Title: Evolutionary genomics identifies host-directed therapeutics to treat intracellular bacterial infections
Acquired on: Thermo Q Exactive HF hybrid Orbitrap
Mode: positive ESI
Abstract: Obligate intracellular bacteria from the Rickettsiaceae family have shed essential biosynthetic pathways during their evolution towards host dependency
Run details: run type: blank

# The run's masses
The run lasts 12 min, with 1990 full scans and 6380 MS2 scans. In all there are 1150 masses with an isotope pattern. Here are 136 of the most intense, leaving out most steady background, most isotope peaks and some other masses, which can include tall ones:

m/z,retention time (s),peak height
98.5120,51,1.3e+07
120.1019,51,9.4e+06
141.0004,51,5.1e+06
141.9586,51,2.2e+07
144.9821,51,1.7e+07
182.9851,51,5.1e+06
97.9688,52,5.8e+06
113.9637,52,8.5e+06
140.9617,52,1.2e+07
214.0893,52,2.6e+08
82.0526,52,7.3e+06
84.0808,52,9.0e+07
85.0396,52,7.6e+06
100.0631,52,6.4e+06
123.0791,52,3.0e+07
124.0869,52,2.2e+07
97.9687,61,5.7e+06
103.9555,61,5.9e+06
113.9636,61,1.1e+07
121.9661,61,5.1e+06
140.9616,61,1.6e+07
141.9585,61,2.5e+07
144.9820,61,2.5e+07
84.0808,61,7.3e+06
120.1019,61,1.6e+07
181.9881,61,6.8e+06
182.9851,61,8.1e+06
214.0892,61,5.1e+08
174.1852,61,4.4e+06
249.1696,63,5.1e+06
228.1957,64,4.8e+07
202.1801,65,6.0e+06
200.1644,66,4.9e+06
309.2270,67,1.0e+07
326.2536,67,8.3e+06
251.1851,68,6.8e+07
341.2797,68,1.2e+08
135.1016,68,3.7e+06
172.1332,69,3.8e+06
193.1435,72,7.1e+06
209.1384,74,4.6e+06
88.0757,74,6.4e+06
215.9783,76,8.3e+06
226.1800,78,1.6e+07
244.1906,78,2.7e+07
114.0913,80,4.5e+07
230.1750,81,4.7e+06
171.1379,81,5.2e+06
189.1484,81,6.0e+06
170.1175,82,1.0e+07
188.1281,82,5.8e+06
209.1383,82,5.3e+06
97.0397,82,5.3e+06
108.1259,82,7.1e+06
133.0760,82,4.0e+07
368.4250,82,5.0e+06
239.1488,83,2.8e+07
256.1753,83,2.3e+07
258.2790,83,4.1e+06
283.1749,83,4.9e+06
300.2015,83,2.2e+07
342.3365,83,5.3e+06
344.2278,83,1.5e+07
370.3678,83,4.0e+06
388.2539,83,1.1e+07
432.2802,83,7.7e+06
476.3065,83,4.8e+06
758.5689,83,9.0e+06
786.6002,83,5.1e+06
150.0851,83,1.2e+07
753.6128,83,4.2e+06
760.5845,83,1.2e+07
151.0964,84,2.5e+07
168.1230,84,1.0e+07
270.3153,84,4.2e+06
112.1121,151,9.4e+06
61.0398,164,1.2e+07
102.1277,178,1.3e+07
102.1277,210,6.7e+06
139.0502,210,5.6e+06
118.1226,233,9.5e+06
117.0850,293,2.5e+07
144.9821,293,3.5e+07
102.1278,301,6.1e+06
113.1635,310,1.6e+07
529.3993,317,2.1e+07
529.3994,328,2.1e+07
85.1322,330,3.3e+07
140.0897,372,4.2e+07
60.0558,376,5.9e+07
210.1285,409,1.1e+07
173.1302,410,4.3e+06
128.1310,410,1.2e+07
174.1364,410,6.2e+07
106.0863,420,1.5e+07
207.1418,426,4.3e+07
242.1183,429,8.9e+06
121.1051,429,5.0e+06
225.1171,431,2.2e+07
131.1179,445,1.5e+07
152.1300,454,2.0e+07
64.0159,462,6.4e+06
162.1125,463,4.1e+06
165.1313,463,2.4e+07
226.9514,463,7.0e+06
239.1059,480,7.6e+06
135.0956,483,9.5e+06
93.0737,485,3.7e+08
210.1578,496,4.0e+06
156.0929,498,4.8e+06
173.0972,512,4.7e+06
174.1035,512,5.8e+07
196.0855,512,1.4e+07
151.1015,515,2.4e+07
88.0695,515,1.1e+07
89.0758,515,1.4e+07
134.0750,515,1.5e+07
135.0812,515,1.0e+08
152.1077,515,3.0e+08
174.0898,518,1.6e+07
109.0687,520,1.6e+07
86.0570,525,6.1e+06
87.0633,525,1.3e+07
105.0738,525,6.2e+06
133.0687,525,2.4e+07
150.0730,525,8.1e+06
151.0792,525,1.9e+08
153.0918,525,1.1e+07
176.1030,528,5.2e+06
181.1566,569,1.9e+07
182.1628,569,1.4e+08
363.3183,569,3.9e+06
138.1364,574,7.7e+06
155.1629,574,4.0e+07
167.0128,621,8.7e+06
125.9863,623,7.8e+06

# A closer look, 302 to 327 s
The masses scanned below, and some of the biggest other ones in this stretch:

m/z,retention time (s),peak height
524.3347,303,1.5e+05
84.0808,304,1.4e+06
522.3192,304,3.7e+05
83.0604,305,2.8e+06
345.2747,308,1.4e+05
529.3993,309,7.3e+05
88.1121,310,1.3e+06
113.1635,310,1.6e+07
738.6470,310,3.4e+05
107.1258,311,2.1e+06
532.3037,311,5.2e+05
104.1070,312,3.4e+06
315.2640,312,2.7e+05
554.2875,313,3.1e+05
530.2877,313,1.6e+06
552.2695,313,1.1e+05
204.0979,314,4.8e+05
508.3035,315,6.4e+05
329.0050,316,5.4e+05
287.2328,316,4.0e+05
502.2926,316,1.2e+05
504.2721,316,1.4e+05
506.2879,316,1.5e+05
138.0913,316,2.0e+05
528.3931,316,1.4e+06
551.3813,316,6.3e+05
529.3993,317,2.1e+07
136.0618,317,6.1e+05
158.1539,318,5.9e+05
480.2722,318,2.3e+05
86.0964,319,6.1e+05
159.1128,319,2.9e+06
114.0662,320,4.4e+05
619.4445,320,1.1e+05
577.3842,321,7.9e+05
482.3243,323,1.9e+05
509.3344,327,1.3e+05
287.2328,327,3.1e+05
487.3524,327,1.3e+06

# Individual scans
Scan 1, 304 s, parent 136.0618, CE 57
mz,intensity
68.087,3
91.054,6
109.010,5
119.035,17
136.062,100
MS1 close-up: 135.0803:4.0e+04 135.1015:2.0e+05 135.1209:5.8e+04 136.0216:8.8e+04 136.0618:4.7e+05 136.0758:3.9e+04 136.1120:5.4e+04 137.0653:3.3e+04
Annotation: The ion is C5H6N5+. Confidence 1.00.
Peak assignments:
- 136.062 precursor
- 119.035 C5H3N4+

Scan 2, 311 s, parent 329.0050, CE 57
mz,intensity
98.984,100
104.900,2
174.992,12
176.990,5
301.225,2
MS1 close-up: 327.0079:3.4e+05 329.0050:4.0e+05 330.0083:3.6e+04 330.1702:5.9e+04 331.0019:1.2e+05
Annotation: Tentative composition C9H19Cl3O4P+. What was isolated is the M+2 isotope of that ion. Confidence 0.78.

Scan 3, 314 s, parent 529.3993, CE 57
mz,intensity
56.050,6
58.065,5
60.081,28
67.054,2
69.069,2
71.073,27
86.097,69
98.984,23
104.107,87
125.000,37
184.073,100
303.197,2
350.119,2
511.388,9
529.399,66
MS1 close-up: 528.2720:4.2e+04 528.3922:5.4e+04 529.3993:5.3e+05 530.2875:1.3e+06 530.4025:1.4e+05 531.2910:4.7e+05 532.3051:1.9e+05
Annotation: By mass alone: 104.107 C5H14NO+, 86.097 C5H12N+, 60.081 C3H10N+, 56.050 C3H6N+. Often a marker: 104.107 (choline); isomers are possible. No formula scored well. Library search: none.

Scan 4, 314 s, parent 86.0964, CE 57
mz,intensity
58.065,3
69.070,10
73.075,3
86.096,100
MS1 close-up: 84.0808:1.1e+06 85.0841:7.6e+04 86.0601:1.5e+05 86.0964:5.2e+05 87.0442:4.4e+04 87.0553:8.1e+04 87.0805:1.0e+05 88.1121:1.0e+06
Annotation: Ion C5H12N+, likely [M+H]+ of C5H11N; structure open. Confidence 0.90.
Chance of each structure for C5H11N [M+H]+:
- Piperidine, C1CCNCC1 (0.15)
- 3-methylbut-3-en-2-amine, C=C(C)C(C)N (0.04)
- 3-methylbutan-1-imine, CC(C)CC=N (0.04)
- other (0.77)
Peak assignments:
- 86.096 precursor
- 69.070 C5H9+
- 58.065 C3H8N+

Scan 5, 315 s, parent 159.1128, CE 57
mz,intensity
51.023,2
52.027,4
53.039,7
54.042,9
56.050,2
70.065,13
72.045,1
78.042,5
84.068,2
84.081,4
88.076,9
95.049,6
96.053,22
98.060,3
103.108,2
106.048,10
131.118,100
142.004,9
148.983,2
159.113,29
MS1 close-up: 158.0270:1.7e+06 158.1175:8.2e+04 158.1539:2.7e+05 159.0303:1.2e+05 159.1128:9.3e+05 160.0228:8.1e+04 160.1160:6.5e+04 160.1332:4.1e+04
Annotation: Likely 4-(2-hydroxyethyl)piperazine-1-carbaldehyde, O=CN1CCN(CCO)CC1 (C7H14N2O2, [M+H]+). Confidence 0.72. Class: Diazinanes.
Chance of each structure for C7H14N2O2 [M+H]+:
- 4-(2-hydroxyethyl)piperazine-1-carbaldehyde, O=CN1CCN(CCO)CC1 (0.72)
- 1-(2-hydroxyethyl)-3-methylpiperazin-2-one, CC1NCCN(CCO)C1=O (0.06)
- other (0.22)
Peak assignments:
- 159.113 precursor
- 131.118 C6H15N2O+
- 95.049 C6H7O+
- 88.076 C4H10NO+
- 70.065 C4H8N+
- 53.039 C4H5+

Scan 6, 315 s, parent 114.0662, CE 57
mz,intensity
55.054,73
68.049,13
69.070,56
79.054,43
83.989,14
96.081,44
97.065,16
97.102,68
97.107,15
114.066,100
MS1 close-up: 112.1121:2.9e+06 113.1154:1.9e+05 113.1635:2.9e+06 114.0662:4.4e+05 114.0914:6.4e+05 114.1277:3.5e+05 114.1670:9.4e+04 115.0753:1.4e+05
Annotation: Tentative composition C4H8N3O+. The spectrum may be mixed.

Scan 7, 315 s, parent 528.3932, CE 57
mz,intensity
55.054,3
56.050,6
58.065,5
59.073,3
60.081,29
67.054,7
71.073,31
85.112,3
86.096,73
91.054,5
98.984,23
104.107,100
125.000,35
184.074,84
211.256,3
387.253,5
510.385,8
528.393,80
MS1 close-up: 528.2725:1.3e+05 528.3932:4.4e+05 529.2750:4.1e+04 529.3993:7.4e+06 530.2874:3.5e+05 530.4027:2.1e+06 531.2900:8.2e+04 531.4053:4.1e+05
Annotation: By mass alone: 104.107 C5H14NO+, 91.054 C7H7+, 86.096 C5H12N+, 67.054 C5H7+, 60.081 C3H10N+, 56.050 C3H6N+. Often a marker: 104.107 (choline); isomers are possible. No formula scored well. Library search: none.

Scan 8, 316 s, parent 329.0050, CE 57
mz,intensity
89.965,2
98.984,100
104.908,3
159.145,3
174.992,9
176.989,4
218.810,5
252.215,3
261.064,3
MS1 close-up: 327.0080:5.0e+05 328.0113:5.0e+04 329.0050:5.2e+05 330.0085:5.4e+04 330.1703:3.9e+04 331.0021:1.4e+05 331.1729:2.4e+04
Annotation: Tentative composition C9H19Cl3O4P+. Confidence 0.86. Class: Organic phosphoric acids and derivatives. What was isolated is the M+2 isotope of that ion.

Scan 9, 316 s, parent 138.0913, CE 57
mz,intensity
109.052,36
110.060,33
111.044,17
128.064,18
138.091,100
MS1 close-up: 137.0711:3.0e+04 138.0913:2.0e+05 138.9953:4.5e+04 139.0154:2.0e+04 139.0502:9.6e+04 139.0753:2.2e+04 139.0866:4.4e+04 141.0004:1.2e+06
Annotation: Ion C8H12NO+, likely [M+H]+ of C8H11NO; structure open. Confidence 0.90.
Chance of each structure for C8H11NO [M+H]+:
- 4-(ethylamino)phenol, CCNc1ccc(O)cc1 (0.14)
- o-phenetidine, CCOc1ccccc1N (0.08)
- p-phenetidine, CCOc1ccc(N)cc1 (0.03)
- other (0.75)
Peak assignments:
- 138.091 precursor
- 110.060 C6H8NO+
- 109.052 C6H7NO+•

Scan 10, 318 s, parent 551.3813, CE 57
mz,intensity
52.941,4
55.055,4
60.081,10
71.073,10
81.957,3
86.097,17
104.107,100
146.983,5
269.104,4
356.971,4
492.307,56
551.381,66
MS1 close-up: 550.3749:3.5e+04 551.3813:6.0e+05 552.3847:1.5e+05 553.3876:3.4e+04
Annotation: By mass alone: 104.107 C5H14NO+, 86.097 C5H12N+, 60.081 C3H10N+. Often a marker: 104.107 (choline), 86.097 (leucine or isoleucine immonium); isomers are possible. No formula scored well. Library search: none.

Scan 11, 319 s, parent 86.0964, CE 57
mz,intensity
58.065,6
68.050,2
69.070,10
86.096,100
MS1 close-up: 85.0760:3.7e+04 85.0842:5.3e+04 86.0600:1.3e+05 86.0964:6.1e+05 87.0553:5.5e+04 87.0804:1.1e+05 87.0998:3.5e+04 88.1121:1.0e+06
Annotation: Ion C5H12N+, likely [M+H]+ of C5H11N; structure open. Confidence 0.87.
Chance of each structure for C5H11N [M+H]+:
- Piperidine, C1CCNCC1 (0.20)
- 3-methylbutan-1-imine, CC(C)CC=N (0.10)
- 2-methylbutan-1-imine, CCC(C)C=N (0.04)
- other (0.66)
Peak assignments:
- 86.096 precursor
- 69.070 C5H9+
- 58.065 C3H8N+

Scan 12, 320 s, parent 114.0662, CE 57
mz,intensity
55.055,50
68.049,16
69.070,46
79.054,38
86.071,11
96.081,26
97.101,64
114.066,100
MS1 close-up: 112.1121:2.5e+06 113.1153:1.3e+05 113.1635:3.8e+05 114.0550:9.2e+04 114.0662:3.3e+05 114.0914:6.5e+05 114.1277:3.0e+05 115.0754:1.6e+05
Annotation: Tentative composition C4H8N3O+. This scan alone may not settle the call. The spectrum may be mixed.

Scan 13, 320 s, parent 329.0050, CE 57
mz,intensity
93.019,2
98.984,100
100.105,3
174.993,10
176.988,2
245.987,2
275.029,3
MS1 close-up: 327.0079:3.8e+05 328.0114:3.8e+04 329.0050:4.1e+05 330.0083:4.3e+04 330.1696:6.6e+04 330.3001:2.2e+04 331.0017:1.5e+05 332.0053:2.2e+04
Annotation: Tentative composition C9H19Cl3O4P+. What was isolated is the M+2 isotope of that ion. Confidence 0.78.

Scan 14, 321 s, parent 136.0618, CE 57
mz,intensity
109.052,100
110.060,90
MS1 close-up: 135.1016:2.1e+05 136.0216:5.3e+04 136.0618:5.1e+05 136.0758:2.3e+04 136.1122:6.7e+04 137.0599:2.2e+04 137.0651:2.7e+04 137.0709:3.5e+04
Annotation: Tentative composition C5H6N5+.

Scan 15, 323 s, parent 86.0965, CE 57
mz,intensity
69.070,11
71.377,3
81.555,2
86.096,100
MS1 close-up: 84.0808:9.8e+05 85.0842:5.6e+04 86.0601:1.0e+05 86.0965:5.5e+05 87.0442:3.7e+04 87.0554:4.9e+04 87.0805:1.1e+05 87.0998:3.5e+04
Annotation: The ion is C5H12N+. This scan alone may not settle the call. Confidence 0.97.
Peak assignments:
- 86.096 precursor
- 69.070 C5H9+

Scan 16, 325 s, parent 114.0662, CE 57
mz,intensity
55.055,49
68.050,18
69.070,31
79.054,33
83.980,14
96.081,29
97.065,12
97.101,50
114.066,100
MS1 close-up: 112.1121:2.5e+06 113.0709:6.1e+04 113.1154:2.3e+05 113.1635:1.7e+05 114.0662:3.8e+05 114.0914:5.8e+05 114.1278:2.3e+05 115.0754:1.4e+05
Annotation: Tentative composition C4H8N3O+. The spectrum may be mixed.

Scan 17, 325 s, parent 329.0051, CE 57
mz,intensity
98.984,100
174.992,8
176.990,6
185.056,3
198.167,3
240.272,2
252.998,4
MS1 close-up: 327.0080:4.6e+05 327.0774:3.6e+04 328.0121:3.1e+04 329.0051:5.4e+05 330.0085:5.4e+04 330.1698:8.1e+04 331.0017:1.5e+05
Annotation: Tentative composition C9H19Cl3O4P+. What was isolated is the M+2 isotope of that ion. Confidence 0.78.

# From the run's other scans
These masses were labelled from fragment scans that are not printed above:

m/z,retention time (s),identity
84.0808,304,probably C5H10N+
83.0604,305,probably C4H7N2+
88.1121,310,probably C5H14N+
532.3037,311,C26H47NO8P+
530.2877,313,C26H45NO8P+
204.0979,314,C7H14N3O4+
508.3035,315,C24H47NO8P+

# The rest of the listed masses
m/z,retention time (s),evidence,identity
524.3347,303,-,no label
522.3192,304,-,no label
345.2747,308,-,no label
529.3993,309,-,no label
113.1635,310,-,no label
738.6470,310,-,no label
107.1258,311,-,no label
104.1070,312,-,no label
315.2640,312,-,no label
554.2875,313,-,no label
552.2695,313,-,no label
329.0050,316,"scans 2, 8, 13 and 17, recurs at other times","perhaps an isotope peak of C9H19Cl3O4P+ (perhaps background, or a peak's tail)"
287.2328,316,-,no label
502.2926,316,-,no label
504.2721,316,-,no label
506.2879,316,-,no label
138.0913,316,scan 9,probably C8H11NO [M+H]+
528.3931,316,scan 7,no label
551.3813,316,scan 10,no label
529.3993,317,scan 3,no label
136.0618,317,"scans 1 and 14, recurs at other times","C5H6N5+ (perhaps background, or a peak's tail)"
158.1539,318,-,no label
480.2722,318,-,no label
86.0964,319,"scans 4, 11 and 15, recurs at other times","probably C5H11N [M+H]+ (perhaps background, or a peak's tail)"
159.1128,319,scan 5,"likely 4-(2-hydroxyethyl)piperazine-1-carbaldehyde, C7H14N2O2 [M+H]+, usually a lab contaminant"
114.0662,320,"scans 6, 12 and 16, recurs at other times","tentatively C4H8N3O+ (the spectrum may be mixed) (perhaps background, or a peak's tail)"
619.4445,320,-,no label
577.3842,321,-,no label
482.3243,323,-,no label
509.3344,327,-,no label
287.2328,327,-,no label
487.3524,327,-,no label